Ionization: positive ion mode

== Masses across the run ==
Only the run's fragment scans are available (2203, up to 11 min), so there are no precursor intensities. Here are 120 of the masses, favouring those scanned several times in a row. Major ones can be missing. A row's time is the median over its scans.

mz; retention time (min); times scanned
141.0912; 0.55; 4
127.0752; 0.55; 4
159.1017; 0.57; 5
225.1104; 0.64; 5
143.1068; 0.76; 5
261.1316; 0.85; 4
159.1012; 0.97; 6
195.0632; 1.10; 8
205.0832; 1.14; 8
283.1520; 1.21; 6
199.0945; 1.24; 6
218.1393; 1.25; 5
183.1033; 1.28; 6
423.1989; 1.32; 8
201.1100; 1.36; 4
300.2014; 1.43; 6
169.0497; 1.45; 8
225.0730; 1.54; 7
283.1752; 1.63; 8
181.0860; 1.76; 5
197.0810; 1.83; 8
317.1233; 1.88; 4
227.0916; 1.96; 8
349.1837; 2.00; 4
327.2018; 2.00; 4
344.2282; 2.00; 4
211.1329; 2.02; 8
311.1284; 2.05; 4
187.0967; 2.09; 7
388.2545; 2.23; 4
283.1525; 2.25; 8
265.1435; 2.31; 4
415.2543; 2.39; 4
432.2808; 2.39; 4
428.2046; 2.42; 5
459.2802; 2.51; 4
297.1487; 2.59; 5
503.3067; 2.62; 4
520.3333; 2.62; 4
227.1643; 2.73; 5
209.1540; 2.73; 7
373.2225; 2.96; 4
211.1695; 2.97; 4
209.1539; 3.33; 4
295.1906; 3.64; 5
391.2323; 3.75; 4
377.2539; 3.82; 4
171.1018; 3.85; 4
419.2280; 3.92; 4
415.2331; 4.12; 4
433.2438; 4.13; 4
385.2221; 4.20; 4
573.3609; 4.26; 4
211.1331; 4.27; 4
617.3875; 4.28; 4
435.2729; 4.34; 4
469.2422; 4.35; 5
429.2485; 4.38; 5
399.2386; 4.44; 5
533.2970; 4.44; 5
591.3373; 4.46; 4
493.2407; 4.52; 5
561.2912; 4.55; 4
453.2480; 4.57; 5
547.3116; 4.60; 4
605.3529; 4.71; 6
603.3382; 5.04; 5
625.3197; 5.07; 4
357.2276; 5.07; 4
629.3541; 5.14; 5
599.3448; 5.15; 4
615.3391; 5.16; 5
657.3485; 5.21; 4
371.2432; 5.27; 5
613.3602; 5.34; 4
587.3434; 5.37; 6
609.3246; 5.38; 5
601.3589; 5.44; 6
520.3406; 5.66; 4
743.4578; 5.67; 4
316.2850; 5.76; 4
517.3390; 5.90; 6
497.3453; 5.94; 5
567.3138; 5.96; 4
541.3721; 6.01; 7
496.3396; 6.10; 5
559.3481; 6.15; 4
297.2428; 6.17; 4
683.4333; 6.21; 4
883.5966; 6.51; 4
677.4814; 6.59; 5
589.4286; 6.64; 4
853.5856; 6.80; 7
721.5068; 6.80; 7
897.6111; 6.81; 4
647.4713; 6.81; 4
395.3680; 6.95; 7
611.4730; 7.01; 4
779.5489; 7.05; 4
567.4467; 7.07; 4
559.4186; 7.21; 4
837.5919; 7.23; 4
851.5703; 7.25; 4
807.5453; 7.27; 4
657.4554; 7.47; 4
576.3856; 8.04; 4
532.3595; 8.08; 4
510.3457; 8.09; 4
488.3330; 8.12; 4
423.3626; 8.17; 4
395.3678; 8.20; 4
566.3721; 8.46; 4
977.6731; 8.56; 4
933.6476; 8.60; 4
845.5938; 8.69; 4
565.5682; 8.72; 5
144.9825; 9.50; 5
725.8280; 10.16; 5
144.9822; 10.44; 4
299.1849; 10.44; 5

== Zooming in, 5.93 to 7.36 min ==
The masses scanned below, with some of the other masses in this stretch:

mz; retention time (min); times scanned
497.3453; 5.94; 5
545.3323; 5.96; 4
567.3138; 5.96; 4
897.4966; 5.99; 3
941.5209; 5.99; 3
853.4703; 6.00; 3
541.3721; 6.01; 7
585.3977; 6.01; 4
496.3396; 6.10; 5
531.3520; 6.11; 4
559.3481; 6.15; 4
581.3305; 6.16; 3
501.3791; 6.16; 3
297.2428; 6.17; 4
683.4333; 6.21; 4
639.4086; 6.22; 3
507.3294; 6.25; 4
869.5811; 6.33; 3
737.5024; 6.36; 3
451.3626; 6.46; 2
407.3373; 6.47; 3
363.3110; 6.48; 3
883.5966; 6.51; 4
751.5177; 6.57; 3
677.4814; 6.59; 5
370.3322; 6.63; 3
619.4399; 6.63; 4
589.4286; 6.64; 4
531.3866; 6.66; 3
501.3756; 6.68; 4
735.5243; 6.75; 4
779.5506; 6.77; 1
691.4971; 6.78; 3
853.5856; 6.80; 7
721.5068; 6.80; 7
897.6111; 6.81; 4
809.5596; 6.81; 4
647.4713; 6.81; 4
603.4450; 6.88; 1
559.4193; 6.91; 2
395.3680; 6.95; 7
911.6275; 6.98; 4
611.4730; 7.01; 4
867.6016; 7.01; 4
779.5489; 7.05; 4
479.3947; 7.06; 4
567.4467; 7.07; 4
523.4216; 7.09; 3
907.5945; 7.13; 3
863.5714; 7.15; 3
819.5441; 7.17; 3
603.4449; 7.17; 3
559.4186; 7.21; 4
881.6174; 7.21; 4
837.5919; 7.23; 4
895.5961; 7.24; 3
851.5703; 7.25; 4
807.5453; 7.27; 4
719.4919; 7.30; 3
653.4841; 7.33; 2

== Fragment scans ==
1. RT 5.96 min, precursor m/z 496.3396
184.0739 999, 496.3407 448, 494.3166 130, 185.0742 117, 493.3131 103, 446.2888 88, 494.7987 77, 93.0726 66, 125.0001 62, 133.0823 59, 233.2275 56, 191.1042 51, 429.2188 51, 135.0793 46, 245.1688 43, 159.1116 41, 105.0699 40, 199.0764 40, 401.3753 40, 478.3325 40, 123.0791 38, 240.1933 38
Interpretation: The ion is C24H51NO7P+. A better scan would help confirm this. (p = 0.97).
Peak assignments: 496.3407 C24H51NO7P+ precursor; 184.0739 C5H15NO4P+; 135.0793 C9H11O+; 125.0001 C2H6O4P+; 105.0699 C8H9+

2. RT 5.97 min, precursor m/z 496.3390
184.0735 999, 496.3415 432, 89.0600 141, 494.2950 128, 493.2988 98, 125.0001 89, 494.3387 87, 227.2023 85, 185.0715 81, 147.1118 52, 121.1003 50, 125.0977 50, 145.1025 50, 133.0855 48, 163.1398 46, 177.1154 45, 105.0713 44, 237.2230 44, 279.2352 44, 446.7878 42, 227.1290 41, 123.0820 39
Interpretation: The ion is C24H51NO7P+. (p = 0.99). Class: Glycerophospholipids.
Peak assignments: 496.3415 C24H51NO7P+ precursor; 184.0735 C5H15NO4P+; 125.0001 C2H6O4P+; 121.1003 C9H13+

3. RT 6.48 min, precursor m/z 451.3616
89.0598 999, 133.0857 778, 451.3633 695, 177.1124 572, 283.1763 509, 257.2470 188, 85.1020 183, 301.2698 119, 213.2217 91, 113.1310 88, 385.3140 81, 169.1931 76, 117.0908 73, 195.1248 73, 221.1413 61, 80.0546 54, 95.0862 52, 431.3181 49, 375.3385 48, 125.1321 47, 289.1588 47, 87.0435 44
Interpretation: Ion C24H51O7+, likely [M+H]+ of C24H50O7; structure open. (p = 0.86). Class: Organooxygen compounds. A better scan would help confirm this.
Ranked candidates for C24H50O7 [M+H]+: 0.45 Hexaethylene glycol monododecyl ether, CCCCCCCCCCCCOCCOCCOCCOCCOCCOCCO; 0.55 none of these
Peak assignments: 451.3633 C24H51O7+ precursor; 257.2470 C16H33O2+; 213.2217 C14H29O+; 125.1321 C9H17+; 117.0908 C6H13O2+; 95.0862 C7H11+; 87.0435 C4H7O2+; 85.1020 C6H13+

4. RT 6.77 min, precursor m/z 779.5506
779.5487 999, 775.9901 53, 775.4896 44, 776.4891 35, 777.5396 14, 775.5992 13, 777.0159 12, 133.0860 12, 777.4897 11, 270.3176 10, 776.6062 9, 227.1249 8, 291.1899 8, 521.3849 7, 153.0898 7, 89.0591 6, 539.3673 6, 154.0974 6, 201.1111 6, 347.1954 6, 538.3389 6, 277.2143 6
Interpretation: Low-mass fragments fit 133.0860 C6H13O3+, 89.0591 C4H9O2+. Possible markers: 133.0860 (polyethylene glycol unit).

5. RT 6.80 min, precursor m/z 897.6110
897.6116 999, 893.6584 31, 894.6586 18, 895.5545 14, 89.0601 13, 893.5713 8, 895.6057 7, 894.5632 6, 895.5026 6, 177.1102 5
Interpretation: Ion formula probably C44H90NaO16+. Another ion of the same compound would help confirm this.

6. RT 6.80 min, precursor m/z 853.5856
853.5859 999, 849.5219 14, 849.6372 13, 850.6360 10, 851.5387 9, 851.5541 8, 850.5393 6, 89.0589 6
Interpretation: Ion formula probably C42H86NaO15+. Another ion of the same compound would help confirm this.

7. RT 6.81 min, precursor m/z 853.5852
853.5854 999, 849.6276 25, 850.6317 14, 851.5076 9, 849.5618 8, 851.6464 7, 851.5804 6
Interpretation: Ion formula probably C42H86NaO15+. Another ion of the same compound would help confirm this.

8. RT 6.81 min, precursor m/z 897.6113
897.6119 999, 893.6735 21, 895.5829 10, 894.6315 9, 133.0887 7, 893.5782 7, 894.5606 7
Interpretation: Ion formula probably C44H90NaO16+. Another ion of the same compound would help confirm this.

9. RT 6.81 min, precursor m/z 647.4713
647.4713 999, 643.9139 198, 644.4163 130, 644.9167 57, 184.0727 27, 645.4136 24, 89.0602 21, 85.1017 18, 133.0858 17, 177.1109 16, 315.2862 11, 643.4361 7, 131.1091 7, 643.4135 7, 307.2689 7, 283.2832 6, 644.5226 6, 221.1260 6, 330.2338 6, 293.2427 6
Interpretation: Low-mass fragments fit 133.0858 C6H13O3+, 89.0602 C4H9O2+, 85.1017 C6H13+.

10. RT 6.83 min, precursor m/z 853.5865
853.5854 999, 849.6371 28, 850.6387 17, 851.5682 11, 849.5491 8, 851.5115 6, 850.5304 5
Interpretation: Ion formula probably C42H86NaO15+. Another ion of the same compound would help confirm this.

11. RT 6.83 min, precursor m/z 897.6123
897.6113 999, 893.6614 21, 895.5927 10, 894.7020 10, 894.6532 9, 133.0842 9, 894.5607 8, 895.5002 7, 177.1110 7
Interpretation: Ion formula probably C44H90NaO16+. Another ion of the same compound would help confirm this.

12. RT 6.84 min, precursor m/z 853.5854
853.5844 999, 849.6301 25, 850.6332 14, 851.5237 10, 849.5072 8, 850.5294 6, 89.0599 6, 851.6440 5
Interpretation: Ion formula probably C42H86NaO15+. Another ion of the same compound would help confirm this.

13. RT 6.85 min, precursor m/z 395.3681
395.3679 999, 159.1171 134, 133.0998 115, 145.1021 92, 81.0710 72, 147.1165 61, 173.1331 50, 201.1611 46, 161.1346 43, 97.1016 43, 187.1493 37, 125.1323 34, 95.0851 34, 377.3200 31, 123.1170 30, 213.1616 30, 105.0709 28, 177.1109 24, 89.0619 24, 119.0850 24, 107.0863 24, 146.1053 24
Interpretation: The ion is C29H47+. A better scan would help confirm this.

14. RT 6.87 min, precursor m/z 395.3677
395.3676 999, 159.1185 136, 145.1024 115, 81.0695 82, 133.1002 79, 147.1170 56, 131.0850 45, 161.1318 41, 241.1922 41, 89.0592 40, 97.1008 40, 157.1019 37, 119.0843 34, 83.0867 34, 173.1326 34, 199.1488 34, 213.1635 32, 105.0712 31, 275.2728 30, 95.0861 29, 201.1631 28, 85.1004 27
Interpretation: Ion formula probably C29H47+. (p = 0.88). Class: Steroids and steroid derivatives.
Ranked candidates: 0.19 Ikshusterol, CCC(CCC(C)C1CCC2C3C(O)C=C4CC(O)CCC4(C)C3CCC12C)C(C)C as [M+H-2H2O]+; 0.04 Stigmast-4-ene-3,6-diol, CCC(CCC(C)C1CCC2C3CC(O)C4=CC(O)CCC4(C)C3CCC12C)C(C)C as [M+H-2H2O]+; 0.04 CCC(CCC(C)C1CCC2C3C=CC4=CC=CCC4(C)C3CCC12C)C(C)C as [M+H]+; 0.73 none of these
Peak assignments: 395.3676 C29H47+ precursor; 275.2728 C20H35+; 213.1635 C16H21+; 201.1631 C15H21+; 173.1326 C13H17+; 161.1318 C12H17+; 157.1019 C12H13+; 147.1170 C11H15+; 133.1002 C10H13+; 131.0850 C10H11+; 119.0843 C9H11+; 97.1008 C7H13+; 95.0861 C7H11+; 85.1004 C6H13+; 81.0695 C6H9+

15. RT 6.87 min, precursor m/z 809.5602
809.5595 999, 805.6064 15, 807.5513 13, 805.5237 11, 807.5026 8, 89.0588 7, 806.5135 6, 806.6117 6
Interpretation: Ion formula probably C40H82NaO14+. Another ion of the same compound would help confirm this.

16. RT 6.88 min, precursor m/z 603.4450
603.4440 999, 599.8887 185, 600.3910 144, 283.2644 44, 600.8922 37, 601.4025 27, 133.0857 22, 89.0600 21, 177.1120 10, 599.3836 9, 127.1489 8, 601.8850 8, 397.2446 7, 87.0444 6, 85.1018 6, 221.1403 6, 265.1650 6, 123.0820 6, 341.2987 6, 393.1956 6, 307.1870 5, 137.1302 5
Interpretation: Low-mass fragments fit 133.0857 C6H13O3+, 89.0600 C4H9O2+.

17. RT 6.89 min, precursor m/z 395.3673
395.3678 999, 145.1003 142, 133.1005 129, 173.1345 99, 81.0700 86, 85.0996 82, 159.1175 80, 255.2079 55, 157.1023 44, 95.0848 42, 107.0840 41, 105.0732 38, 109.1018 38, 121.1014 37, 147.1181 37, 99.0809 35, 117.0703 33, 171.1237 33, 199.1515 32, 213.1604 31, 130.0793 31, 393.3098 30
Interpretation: The ion is C29H47+. A better scan would help confirm this.

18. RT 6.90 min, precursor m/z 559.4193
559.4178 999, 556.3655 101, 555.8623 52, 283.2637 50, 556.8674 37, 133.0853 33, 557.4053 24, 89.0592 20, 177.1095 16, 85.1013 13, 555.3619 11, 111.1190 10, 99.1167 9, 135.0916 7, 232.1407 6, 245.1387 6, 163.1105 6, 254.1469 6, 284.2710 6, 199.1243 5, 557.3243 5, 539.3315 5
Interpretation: Low-mass fragments fit 135.0916 C8H11N2+, 99.1167 C7H15+, 89.0592 C4H9O2+, 85.1013 C6H13+. Possible markers: 89.0592 (polyethylene glycol unit).

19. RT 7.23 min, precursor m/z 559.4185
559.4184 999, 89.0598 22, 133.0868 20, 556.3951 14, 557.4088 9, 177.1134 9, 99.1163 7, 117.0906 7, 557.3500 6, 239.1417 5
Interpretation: Ion formula probably C29H60NaO8+. A better scan would help confirm this.

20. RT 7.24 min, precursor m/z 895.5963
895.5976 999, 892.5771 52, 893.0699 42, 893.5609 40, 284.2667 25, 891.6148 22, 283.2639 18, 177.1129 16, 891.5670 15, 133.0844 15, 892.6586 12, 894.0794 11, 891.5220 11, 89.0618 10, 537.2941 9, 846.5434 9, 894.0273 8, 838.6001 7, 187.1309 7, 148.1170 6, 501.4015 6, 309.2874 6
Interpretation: Ion formula probably C44H88NaO16+. Another ion of the same compound would help confirm this.

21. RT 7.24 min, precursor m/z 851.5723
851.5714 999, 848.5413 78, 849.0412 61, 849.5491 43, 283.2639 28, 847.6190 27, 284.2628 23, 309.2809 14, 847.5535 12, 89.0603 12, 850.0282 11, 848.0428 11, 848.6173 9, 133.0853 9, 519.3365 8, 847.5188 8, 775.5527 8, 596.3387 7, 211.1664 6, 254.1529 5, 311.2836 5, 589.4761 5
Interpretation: Ion formula probably C42H84NaO15+. Another ion of the same compound would help confirm this.

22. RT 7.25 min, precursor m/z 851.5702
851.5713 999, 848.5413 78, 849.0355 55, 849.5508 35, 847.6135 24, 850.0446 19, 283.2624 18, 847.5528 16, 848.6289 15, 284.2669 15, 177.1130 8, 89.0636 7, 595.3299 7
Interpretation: Ion formula probably C42H84NaO15+. Another ion of the same compound would help confirm this.

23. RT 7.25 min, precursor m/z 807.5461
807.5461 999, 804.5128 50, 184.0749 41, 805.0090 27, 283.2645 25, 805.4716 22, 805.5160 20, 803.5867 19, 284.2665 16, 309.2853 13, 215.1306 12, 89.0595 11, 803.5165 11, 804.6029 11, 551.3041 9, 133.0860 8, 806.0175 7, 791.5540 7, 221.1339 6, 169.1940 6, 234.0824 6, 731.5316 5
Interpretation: Low-mass fragments fit 133.0860 C6H13O3+, 89.0595 C4H9O2+. Possible markers: 133.0860 (polyethylene glycol unit), 89.0595 (polyethylene glycol unit).

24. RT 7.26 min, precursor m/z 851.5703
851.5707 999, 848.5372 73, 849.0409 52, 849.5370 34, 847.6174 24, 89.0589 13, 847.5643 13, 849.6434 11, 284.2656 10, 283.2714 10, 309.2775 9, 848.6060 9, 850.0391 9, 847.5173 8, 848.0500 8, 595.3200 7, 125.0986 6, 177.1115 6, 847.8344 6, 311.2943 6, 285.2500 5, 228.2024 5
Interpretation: Ion formula probably C42H84NaO15+. Another ion of the same compound would help confirm this.

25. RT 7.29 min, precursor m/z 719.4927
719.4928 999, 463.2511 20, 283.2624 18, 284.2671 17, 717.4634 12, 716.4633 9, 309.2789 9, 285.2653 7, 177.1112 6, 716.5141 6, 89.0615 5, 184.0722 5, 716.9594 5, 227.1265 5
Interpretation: Ion formula probably C36H72NaO12+. A better scan would help confirm this. (p = 0.81).
Ranked candidates for C36H72O12 [M+Na]+: 0.26 CCCCCCCCCCCCCCCC(=O)OCCOCCOCCOCCOCCOCCOCCOCCOCCOCCO; 0.74 none of these
Peak assignments: 719.4928 C36H72NaO12+ precursor; 463.2511 C20H40NaO10+; 309.2789 C20H37O2+; 283.2624 C18H35O2+; 227.1265 C12H19O4+; 177.1112 C8H17O4+

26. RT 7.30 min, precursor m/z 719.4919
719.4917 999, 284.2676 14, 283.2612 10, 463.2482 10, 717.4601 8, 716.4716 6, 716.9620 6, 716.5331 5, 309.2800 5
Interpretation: Ion formula probably C36H72NaO12+. A better scan would help confirm this.

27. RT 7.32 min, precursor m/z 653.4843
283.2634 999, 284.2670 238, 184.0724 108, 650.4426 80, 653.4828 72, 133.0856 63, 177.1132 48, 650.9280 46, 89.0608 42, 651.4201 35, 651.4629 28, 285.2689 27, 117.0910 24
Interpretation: Ion formula probably C34H69O11+. A better scan would help confirm this. (p = 0.80).
Peak assignments: 653.4828 C34H69O11+ precursor; 283.2634 C18H35O2+; 133.0856 C6H13O3+

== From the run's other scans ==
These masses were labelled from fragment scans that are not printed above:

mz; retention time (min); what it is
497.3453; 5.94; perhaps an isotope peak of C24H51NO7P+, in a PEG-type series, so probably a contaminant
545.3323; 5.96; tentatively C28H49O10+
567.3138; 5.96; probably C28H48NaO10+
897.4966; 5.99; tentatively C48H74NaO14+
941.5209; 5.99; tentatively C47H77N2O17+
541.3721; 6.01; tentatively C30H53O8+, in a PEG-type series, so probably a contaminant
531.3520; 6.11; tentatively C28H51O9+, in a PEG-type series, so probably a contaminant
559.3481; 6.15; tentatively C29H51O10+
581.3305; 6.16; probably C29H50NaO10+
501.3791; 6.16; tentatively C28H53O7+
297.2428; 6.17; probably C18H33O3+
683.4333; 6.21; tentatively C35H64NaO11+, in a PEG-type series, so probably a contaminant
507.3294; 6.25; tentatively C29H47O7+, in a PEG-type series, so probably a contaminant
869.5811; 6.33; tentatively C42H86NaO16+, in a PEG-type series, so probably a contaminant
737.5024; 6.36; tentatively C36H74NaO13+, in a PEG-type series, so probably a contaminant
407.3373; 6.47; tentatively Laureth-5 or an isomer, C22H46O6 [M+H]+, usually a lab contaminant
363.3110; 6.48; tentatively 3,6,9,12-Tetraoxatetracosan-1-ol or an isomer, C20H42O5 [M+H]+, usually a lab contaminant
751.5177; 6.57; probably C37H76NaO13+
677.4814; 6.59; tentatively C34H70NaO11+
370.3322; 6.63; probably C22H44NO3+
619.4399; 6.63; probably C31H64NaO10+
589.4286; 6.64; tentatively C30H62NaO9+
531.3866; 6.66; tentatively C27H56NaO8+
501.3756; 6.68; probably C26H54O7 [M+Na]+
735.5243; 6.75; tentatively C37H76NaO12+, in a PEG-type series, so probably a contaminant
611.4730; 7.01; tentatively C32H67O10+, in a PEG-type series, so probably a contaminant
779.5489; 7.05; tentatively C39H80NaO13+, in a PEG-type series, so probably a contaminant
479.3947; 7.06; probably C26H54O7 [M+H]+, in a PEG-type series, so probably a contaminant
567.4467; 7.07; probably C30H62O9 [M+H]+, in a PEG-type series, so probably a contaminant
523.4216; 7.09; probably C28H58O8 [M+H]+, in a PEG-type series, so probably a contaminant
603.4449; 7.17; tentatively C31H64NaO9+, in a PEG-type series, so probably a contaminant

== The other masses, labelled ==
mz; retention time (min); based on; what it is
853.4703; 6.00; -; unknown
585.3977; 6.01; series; probably an ethoxylated polymer, in a series with steps of C2H4O
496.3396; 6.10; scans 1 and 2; probably C24H51NO7P+
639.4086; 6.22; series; probably an ethoxylated polymer, in a series with steps of C2H4O
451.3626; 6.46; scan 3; probably C24H50O7 [M+H]+, in a PEG-type series, so probably a contaminant
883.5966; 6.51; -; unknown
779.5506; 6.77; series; probably an ethoxylated polymer, in a series with steps of C2H4O
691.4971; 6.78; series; probably an ethoxylated polymer, in a series with steps of C2H4O
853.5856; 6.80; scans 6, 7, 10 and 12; tentatively C42H86NaO15+
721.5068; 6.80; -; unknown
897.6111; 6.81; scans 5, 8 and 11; tentatively C44H90NaO16+
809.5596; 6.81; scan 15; tentatively C40H82NaO14+
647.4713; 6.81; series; probably an ethoxylated polymer, in a series with steps of C2H4O
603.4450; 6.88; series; probably an ethoxylated polymer, in a series with steps of C2H4O
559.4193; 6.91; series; probably an ethoxylated polymer, in a series with steps of C2H4O
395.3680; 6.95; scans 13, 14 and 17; probably C29H47+
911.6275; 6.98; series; probably an ethoxylated polymer, in a series with steps of C2H4O
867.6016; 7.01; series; probably an ethoxylated polymer, in a series with steps of C2H4O
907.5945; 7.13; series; probably an ethoxylated polymer, in a series with steps of C2H4O
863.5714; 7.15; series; probably an ethoxylated polymer, in a series with steps of C2H4O
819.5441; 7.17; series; probably an ethoxylated polymer, in a series with steps of C2H4O
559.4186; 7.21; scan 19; tentatively C29H60NaO8+, in a PEG-type series, so probably a contaminant
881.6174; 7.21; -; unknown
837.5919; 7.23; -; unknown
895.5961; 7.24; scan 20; tentatively C44H88NaO16+
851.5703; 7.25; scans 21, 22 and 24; tentatively C42H84NaO15+
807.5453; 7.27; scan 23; unknown
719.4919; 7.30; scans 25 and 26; tentatively C36H72NaO12+
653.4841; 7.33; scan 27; tentatively C34H69O11+